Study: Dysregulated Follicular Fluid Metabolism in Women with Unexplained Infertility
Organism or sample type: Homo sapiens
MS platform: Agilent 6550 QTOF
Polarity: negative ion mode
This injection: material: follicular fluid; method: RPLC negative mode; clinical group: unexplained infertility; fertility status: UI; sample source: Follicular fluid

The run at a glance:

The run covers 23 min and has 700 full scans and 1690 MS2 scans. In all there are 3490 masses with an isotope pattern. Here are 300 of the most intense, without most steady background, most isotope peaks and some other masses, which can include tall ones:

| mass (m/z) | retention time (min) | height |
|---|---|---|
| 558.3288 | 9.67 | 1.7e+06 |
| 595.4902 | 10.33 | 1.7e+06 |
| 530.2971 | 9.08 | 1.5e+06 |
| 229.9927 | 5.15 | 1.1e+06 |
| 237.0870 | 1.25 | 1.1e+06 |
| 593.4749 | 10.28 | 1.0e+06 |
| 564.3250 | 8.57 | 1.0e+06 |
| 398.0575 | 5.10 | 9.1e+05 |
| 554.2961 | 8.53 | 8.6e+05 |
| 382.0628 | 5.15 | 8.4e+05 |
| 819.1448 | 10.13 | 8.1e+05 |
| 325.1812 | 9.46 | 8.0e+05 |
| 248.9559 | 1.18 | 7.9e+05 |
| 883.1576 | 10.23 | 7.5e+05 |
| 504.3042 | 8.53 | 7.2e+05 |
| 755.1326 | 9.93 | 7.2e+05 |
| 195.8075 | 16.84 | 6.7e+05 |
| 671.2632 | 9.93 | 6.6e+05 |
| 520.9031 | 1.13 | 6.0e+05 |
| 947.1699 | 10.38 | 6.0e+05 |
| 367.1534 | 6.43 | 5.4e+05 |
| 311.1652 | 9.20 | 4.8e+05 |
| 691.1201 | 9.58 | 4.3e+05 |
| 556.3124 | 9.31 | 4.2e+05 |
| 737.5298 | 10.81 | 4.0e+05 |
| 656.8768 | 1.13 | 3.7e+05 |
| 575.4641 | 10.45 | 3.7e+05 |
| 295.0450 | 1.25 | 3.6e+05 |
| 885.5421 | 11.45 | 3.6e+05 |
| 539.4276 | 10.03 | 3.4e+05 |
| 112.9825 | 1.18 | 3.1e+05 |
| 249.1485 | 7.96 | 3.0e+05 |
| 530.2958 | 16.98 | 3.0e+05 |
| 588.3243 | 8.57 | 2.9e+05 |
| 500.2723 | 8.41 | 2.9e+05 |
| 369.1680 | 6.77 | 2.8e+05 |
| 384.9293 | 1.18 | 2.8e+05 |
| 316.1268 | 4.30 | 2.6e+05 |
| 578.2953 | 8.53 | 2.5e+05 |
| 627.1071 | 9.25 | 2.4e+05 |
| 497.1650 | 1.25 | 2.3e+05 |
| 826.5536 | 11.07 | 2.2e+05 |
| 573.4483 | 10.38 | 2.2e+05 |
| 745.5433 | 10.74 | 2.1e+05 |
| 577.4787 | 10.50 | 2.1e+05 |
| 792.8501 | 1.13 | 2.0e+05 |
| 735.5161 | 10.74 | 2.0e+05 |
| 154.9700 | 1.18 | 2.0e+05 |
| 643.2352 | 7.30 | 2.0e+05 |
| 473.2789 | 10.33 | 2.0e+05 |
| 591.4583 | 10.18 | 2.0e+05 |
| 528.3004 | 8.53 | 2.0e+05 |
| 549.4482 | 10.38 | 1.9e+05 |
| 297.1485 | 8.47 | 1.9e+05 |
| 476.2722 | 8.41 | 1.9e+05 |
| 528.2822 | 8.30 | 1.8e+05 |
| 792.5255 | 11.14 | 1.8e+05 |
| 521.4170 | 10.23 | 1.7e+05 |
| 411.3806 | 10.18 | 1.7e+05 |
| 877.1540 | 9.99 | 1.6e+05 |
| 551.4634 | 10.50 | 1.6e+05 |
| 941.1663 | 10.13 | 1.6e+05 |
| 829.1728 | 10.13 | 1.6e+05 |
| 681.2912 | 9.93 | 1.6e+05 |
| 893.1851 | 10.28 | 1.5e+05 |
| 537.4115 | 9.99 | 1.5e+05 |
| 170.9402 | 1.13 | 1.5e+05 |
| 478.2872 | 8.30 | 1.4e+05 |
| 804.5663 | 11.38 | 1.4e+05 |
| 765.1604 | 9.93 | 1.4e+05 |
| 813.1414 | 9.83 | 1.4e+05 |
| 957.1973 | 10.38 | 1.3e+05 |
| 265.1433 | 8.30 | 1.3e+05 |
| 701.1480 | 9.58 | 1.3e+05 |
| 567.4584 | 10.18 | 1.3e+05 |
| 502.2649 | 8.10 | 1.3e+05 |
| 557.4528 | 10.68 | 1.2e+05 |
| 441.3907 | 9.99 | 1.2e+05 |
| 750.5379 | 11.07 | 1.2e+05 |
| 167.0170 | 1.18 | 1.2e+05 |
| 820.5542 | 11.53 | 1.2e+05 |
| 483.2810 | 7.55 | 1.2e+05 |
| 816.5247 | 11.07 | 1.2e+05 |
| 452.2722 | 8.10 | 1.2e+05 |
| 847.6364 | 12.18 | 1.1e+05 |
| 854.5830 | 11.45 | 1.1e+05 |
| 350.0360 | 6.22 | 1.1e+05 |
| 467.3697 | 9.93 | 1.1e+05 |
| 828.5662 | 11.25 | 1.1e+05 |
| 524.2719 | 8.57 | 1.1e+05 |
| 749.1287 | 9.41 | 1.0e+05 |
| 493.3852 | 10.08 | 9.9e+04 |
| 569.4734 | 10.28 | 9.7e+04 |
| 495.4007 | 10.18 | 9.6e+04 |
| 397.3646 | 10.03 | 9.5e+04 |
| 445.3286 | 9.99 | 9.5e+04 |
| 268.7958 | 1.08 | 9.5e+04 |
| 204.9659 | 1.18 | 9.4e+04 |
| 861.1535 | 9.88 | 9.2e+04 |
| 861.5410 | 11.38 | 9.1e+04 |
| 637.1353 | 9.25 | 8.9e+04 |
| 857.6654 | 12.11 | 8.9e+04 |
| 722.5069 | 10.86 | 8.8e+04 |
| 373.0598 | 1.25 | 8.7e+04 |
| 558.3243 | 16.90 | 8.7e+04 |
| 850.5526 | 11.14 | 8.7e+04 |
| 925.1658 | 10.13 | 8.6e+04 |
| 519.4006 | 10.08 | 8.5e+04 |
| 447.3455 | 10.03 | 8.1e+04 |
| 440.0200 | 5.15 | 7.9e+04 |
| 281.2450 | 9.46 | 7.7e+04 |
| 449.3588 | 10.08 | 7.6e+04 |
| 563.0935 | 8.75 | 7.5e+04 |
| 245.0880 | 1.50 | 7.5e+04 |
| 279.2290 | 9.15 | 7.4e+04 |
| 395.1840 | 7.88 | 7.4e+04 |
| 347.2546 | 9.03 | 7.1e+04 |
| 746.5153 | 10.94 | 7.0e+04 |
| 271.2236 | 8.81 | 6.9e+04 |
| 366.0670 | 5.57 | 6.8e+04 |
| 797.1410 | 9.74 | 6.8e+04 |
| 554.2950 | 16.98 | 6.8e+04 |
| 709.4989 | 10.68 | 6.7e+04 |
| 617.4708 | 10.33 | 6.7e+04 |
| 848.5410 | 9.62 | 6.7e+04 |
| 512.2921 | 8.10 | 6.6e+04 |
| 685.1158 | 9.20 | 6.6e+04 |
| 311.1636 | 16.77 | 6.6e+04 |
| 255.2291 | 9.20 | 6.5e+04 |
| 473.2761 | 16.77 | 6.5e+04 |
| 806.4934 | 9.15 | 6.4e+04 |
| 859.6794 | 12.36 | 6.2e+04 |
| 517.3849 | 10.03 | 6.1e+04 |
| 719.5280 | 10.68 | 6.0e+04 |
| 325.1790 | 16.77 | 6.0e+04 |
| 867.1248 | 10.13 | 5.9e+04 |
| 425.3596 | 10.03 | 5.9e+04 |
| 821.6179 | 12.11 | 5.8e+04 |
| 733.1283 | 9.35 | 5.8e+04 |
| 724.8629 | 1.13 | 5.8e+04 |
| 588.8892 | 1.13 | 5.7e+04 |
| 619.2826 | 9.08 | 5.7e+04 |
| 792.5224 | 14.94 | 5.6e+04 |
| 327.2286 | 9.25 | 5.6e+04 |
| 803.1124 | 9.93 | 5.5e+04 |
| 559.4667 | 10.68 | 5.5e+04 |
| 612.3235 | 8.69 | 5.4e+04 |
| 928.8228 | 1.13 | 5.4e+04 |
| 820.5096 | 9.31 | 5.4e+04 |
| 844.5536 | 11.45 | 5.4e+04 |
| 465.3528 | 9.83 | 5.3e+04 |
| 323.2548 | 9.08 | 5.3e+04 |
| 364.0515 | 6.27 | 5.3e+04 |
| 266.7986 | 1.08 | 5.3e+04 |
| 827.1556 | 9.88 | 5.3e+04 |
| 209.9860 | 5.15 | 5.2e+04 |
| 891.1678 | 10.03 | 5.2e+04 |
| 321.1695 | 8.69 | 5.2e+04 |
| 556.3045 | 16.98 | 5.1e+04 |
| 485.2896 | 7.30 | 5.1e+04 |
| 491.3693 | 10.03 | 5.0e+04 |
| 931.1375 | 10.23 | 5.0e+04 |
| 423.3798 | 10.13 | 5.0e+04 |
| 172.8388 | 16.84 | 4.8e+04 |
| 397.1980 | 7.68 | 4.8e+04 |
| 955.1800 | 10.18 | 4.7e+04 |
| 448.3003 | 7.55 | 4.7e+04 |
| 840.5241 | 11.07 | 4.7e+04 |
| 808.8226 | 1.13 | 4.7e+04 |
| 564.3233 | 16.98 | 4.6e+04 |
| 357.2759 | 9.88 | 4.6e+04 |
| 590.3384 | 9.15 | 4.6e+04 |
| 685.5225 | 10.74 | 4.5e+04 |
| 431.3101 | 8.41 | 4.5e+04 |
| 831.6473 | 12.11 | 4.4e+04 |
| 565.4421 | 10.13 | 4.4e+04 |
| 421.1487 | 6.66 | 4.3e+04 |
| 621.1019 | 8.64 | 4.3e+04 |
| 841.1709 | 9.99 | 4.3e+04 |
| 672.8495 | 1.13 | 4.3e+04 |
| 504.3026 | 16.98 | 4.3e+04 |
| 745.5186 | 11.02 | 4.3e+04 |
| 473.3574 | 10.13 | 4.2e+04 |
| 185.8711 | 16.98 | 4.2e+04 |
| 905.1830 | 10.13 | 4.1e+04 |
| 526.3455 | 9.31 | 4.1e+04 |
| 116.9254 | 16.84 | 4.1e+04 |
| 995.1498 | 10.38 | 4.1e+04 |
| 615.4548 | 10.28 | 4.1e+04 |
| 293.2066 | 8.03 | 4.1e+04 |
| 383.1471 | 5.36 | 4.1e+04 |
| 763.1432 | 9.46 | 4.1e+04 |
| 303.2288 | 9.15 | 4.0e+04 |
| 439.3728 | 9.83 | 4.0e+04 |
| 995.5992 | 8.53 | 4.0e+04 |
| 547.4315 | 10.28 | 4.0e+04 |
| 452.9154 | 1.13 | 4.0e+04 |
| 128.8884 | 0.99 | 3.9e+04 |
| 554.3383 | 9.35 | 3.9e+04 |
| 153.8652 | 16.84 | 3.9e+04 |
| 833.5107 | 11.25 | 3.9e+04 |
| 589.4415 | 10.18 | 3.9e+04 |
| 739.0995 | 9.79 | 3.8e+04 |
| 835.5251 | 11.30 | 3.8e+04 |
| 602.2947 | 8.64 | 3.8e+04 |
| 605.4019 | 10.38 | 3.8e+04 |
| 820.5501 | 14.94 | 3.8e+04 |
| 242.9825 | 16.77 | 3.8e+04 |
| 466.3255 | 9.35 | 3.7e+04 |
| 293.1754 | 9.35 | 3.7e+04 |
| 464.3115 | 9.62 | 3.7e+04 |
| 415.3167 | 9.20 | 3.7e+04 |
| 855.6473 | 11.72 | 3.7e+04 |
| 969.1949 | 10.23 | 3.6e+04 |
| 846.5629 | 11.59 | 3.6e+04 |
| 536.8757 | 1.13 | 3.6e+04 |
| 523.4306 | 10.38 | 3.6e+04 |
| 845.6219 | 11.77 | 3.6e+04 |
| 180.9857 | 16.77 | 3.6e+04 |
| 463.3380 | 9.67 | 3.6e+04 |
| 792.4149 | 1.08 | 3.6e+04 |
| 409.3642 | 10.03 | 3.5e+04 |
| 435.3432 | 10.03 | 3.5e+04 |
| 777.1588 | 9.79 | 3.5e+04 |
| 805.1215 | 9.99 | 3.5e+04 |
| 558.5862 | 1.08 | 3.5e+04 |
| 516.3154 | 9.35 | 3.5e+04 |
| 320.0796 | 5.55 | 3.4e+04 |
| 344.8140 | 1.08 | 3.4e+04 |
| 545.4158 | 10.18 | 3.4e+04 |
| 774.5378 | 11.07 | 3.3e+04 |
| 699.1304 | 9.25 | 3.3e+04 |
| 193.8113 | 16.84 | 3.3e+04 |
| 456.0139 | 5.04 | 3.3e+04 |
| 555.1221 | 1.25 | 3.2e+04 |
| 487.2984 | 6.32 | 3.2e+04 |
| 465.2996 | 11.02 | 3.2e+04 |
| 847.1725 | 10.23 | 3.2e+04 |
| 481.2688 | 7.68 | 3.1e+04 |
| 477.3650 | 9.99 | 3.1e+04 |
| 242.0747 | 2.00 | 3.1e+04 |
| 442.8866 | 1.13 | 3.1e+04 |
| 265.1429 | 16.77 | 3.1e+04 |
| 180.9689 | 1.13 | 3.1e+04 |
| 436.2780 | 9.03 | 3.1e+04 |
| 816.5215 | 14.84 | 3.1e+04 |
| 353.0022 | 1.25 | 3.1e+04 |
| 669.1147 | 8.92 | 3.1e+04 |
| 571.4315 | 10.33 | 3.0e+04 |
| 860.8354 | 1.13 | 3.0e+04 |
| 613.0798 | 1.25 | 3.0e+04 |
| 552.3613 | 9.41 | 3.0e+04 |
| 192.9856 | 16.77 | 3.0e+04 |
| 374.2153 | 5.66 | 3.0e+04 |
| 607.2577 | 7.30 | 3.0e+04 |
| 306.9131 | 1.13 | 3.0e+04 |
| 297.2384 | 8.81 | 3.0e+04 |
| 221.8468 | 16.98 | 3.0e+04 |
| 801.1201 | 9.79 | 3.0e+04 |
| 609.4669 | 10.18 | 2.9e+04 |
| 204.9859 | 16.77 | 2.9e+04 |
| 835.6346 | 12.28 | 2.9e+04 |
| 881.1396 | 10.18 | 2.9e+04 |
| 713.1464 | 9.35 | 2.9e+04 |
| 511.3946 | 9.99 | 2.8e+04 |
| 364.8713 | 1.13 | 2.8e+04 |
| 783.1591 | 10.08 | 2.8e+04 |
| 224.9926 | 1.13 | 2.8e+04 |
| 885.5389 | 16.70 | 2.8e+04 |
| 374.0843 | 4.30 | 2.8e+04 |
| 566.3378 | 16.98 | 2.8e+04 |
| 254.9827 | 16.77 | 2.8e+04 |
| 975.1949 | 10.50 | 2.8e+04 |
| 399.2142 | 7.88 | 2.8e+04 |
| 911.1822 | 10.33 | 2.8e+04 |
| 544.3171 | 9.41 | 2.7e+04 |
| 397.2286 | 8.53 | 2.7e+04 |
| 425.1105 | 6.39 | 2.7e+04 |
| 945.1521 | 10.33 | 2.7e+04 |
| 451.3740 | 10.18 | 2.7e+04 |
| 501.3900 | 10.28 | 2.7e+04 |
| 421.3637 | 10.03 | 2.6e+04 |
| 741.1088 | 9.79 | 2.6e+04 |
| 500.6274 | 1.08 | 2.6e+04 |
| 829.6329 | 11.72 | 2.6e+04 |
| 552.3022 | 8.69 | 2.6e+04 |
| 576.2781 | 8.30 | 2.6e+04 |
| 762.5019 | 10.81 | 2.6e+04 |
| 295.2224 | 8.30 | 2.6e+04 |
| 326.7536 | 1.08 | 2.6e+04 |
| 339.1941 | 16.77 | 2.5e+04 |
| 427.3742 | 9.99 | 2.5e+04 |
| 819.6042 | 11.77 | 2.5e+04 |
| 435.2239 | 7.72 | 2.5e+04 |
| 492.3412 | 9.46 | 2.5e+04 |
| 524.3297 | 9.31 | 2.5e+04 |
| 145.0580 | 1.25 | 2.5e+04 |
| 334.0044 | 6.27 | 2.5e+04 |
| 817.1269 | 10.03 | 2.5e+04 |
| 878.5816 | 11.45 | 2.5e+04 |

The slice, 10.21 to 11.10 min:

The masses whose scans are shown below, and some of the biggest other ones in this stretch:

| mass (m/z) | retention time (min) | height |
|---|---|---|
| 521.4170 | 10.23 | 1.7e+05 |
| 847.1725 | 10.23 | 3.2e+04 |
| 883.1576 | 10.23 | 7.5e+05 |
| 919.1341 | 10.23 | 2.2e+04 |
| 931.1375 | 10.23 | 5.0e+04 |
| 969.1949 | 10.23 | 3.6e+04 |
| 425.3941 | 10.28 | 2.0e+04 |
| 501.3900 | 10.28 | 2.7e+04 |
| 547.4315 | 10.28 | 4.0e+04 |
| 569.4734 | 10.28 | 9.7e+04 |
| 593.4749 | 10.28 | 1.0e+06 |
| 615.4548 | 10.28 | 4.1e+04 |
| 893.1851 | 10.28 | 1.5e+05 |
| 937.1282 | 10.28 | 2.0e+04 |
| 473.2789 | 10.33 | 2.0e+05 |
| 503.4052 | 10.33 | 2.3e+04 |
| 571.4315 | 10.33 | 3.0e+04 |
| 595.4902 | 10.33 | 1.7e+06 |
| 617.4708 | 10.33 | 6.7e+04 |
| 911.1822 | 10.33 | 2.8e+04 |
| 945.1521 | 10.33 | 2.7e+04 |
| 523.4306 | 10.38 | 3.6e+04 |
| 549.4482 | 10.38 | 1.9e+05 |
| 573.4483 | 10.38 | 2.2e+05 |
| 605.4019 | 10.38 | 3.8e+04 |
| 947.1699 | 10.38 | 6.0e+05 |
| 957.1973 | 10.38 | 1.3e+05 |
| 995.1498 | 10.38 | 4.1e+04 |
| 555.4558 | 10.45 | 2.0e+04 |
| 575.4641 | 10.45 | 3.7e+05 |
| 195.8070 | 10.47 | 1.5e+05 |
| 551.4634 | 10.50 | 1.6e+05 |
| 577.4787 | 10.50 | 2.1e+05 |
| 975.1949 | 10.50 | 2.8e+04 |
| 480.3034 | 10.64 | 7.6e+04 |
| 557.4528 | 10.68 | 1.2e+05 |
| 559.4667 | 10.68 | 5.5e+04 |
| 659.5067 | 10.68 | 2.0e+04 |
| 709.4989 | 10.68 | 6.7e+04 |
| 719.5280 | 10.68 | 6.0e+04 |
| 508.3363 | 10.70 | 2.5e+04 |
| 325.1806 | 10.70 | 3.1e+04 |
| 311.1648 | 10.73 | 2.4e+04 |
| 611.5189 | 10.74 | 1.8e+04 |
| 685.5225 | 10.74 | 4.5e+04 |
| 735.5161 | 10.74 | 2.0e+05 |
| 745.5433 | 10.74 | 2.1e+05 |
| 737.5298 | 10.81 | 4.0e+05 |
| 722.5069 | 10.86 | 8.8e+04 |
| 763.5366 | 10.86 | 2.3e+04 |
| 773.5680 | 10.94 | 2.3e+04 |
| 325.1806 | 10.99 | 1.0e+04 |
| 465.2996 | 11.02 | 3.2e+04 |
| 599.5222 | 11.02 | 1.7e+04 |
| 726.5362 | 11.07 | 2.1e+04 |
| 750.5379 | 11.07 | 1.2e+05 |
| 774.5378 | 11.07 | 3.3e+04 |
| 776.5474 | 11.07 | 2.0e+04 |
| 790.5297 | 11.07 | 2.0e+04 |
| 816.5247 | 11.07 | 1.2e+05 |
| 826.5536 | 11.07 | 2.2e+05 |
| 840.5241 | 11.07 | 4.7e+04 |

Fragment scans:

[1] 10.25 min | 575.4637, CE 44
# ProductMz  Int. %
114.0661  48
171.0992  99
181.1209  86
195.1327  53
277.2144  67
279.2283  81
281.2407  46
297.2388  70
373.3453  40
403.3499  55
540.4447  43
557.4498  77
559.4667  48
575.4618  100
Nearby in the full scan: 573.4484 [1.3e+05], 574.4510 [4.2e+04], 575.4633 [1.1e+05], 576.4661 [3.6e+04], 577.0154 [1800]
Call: Ion formula probably C36H63O5-. This ion alone may not settle the call. Much of the strong signal is not assigned to this ion.

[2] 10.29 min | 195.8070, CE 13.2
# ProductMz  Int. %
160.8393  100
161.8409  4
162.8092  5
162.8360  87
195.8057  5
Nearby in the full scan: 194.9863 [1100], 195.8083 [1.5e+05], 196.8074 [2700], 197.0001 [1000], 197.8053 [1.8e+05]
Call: Likely inorganic or metal-containing ion.

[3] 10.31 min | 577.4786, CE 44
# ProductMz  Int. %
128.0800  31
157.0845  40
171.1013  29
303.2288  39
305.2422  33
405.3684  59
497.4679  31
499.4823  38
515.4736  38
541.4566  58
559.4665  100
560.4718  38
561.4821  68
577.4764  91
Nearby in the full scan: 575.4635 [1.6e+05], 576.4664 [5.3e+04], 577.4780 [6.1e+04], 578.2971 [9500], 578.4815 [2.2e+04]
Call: Ion formula probably C36H65O5-.

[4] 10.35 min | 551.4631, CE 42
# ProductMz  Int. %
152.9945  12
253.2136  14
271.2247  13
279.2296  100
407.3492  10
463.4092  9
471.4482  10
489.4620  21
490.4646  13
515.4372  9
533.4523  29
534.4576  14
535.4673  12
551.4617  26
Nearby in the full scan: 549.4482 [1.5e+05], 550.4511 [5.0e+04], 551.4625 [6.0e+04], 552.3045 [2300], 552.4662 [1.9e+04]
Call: Ion formula probably C34H63O5-. This ion alone may not settle the call.
Peak assignments: 551.4617 C34H63O5- (precursor); 533.4523 C34H61O4- (loss of H2O); 489.4620 C33H61O2- (loss of CH2O3); 463.4092 C30H55O3- (loss of C4H8O2); 407.3492 C26H47O3-; 279.2296 C18H31O2-; 271.2247 C16H31O3-

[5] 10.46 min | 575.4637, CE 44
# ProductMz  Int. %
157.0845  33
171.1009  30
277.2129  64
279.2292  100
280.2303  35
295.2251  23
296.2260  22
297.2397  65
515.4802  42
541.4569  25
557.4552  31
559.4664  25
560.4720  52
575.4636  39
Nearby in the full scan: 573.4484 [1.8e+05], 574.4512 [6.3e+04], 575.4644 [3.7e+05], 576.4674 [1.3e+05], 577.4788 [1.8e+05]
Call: Ion formula probably C36H63O5-.
Peak assignments: 575.4636 C36H63O5- (precursor); 557.4552 C36H61O4- (loss of H2O); 297.2397 C18H33O3-; 295.2251 C18H31O3-; 279.2292 C18H31O2-; 171.1009 C9H15O3-

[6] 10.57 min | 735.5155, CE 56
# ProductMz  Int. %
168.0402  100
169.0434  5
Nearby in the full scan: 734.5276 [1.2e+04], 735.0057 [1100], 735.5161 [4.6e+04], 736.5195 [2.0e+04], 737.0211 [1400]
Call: Ion formula probably C39H77ClN2O6P-.

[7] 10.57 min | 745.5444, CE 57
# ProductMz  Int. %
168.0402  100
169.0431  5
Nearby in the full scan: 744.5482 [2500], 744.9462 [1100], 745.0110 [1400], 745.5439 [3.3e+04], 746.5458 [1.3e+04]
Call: Ion formula probably C40H78N2O8P-. This ion alone may not settle the call.

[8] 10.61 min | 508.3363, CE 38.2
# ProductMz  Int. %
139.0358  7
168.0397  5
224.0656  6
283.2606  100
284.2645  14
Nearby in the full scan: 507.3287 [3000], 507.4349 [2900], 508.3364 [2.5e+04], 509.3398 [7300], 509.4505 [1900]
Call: Ion formula probably C25H51NO7P-. This scan alone may not settle the call.
Peak assignments: 283.2606 C18H35O2-

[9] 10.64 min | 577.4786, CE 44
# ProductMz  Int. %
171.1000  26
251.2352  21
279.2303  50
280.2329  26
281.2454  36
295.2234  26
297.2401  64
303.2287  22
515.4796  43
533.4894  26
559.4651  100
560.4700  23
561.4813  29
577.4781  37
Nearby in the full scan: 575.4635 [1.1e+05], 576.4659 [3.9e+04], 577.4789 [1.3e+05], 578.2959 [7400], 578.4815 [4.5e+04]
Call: Ion formula probably C36H65O5-. This scan alone may not settle the call.

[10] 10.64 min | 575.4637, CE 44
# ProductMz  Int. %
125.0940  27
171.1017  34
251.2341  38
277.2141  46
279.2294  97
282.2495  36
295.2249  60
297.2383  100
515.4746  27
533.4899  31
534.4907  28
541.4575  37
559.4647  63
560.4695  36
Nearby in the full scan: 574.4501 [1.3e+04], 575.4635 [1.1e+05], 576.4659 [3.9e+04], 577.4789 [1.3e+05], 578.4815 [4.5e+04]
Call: Ion formula probably C36H63O5-. This scan alone may not settle the call. Much of the strong signal is not assigned to this ion.

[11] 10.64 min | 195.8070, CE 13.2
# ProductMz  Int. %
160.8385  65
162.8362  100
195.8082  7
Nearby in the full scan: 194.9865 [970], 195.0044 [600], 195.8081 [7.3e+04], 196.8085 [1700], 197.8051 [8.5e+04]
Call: Likely inorganic or metal-containing ion.

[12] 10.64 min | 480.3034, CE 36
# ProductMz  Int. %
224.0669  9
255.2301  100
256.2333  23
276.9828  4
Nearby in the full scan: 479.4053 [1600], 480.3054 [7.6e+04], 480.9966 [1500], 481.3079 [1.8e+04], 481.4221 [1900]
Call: Ion C23H47NO7P-, likely [M-H]- of C23H48NO7P; structure open. Likely class: Glycerophospholipids.
Peak assignments: 255.2301 C16H31O2-; 224.0669 C7H15NO5P-
Possible structures for C23H48NO7P [M-H]- (probability): CCCCCCCCCCCCCCCC(=O)OCC(O)COP(=O)(O)OCCN(C)C: 0.26; CCCCCCCCCCCCCCCC(=O)OC(COCC)COP(=O)(O)OCCN: 0.05; none of these: 0.69

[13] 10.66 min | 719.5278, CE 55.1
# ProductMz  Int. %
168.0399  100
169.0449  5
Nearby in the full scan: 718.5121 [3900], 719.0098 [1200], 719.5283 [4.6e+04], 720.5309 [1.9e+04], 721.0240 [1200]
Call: Ion formula probably C38H76N2O8P-. This ion alone may not settle the call.

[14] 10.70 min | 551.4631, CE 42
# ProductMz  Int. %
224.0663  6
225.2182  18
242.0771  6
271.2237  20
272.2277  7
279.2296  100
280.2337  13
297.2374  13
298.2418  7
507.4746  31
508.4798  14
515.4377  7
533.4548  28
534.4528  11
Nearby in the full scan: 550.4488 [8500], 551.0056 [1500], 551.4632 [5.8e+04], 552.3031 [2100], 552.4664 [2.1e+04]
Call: Ion formula probably C34H63O5-. This scan alone may not settle the call.
Peak assignments: 533.4548 C34H61O4- (loss of H2O); 507.4746 C33H63O3- (loss of CO2); 279.2296 C18H31O2-

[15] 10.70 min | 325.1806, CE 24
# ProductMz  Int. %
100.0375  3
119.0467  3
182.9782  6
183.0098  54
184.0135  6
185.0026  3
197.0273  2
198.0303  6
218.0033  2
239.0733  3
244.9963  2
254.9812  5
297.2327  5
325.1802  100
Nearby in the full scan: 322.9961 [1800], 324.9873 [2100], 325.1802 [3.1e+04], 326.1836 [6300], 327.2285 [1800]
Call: Reads as iron adduct ion (FeC12H33N2O4-).

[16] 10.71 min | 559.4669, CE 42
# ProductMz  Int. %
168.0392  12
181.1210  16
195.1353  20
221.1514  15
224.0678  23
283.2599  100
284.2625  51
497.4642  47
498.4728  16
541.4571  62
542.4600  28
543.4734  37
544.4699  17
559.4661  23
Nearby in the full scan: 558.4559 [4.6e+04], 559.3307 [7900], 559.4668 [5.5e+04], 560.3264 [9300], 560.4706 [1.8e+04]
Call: Losses from the precursor: H2O to 541.4571.

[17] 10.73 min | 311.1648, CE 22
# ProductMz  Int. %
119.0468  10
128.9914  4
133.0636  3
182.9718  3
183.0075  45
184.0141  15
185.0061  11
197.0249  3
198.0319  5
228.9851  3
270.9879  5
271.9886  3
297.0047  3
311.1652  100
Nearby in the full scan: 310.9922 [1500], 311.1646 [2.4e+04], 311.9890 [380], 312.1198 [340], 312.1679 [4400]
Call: Tentative formulas, best first: C20H23O3- 0.16.

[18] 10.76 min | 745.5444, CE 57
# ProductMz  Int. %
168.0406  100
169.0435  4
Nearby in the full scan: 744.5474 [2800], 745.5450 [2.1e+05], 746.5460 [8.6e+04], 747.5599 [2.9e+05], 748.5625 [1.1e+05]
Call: Probably SM 33:2;O2, C38H75N2O6P, as [M+CH3COO]-. This ion alone may not settle the call.

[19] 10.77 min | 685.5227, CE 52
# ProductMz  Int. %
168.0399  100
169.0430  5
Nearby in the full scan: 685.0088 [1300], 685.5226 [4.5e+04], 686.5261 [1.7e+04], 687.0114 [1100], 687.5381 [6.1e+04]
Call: Elutes with scan 18, and the two masses fit one molecule, C38H75N2O6P, as [M+CH3COO]- there and [M-H]- here. That would make the ion C38H74N2O6P-.

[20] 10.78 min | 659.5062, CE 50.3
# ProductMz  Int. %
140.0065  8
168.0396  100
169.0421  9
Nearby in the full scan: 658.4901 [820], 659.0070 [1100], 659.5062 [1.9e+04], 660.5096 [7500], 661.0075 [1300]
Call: Ion formula probably C36H72N2O6P-. This scan alone may not settle the call.

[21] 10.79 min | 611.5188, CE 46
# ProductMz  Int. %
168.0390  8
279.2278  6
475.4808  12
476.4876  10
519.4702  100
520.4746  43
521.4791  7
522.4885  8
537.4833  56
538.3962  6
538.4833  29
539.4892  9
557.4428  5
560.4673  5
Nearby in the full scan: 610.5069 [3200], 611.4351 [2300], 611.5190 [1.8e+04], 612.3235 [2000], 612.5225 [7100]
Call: The ion is C37H71O6-. This scan alone may not settle the call. Much of the strong signal is not assigned to this ion.

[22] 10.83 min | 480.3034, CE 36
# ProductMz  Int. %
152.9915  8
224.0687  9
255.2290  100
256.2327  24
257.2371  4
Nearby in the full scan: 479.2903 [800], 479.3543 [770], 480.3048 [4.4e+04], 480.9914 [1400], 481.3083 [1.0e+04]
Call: Ion formula probably C23H47NO7P-. Much of the strong signal is not assigned to this ion.

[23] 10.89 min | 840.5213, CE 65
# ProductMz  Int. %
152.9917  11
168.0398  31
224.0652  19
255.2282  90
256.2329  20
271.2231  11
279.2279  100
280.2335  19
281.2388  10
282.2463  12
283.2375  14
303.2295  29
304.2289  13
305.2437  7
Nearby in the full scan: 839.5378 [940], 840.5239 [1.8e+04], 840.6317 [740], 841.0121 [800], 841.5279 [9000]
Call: Unknown.

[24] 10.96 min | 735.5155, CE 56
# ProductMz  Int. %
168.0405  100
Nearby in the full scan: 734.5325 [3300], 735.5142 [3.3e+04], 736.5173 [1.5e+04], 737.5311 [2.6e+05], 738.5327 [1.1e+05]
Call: Ion formula probably C39H77ClN2O6P-.

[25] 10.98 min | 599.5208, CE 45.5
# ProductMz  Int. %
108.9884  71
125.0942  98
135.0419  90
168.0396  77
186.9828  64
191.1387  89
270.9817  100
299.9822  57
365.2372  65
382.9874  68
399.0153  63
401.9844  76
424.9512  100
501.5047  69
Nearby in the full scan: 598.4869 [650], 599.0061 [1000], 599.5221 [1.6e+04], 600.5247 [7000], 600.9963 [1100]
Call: Ion formula probably C36H71O6-. This scan alone may not settle the call. Much of the strong signal is not assigned to this ion.

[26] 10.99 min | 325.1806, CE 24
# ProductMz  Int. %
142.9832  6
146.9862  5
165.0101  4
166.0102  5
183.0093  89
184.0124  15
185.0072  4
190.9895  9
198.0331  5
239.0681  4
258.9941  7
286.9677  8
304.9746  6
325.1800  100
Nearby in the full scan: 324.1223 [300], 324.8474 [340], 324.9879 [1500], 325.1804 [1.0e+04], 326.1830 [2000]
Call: Ion formula probably C21H25O3-. This scan alone may not settle the call.

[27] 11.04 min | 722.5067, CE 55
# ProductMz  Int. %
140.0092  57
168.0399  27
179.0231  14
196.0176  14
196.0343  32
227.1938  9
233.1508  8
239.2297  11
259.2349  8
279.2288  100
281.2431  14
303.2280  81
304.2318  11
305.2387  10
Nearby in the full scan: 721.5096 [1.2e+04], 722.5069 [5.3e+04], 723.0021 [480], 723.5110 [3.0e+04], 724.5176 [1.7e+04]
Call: Unassigned.

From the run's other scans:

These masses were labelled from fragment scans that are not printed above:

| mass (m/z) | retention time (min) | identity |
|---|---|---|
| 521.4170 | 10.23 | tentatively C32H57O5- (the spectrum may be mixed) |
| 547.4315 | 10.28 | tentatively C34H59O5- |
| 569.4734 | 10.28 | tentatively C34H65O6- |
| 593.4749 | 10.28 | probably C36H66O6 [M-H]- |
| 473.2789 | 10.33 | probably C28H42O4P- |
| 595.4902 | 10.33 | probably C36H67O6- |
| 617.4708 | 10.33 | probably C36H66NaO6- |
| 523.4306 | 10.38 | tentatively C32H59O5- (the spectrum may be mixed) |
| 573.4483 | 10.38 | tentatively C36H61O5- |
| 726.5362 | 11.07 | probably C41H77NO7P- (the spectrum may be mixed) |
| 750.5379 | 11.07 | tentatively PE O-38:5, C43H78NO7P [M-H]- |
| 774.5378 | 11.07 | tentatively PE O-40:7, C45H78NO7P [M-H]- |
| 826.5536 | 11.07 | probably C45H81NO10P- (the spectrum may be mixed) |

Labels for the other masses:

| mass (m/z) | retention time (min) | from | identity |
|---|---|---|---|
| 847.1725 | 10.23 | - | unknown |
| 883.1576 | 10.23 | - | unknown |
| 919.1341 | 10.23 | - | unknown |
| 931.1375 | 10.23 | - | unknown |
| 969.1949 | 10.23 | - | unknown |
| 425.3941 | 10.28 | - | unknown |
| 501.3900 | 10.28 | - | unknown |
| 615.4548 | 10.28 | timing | probably [M+Na-2H]- of the molecule that gives 593.4749 (C36H66O6) |
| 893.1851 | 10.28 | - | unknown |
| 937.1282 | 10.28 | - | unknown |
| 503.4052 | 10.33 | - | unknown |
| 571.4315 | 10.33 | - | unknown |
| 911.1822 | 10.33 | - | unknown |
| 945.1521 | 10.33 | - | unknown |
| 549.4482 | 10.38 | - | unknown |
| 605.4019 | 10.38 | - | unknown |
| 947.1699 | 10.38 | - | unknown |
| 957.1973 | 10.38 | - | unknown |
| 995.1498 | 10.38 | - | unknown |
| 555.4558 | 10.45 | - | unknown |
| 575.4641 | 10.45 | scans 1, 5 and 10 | tentatively C36H63O5- (the spectrum may be mixed) |
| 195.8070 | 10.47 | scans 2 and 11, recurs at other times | probably an inorganic or metal-containing ion (perhaps background, or a peak's tail) |
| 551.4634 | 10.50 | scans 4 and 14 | tentatively C34H63O5- |
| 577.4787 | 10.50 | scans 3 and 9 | tentatively C36H65O5- |
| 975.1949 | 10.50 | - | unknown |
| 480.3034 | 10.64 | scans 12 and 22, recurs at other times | probably C23H48NO7P [M-H]- (perhaps background, or a peak's tail) |
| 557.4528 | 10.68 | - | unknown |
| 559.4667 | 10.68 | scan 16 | unknown |
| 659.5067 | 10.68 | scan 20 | tentatively C36H72N2O6P- |
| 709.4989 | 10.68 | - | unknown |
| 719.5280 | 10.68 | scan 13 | tentatively C38H76N2O8P- |
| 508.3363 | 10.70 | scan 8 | tentatively C25H51NO7P- |
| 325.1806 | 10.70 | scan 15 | probably an iron adduct ion |
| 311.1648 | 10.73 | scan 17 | unknown |
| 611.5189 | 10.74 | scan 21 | probably C37H71O6- (the spectrum may be mixed) |
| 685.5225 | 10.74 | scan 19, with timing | probably [M-H]- of the molecule that gives 745.5433 (likely SM 33:2;O2) |
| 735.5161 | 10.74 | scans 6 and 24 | tentatively C39H77ClN2O6P- |
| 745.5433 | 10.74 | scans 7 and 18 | likely SM 33:2;O2, C38H75N2O6P [M+CH3COO]- |
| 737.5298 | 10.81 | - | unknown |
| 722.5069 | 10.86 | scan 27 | unknown |
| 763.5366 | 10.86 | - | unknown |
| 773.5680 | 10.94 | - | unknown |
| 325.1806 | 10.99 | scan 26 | tentatively C21H25O3- |
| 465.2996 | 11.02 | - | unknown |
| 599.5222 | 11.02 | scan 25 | tentatively C36H71O6- (the spectrum may be mixed) |
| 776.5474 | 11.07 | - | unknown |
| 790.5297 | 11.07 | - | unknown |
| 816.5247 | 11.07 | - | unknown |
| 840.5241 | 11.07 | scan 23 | unknown |

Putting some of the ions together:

- At 10.28 min, 2 masses probably come from one molecule, C36H66O6: 593.4749 [M-H]- and 615.4548 [M+Na-2H]-.
- At 10.74 min, 2 masses probably come from one molecule, likely SM 33:2;O2 (C38H75N2O6P): 745.5433 [M+CH3COO]- and 685.5225 [M-H]-.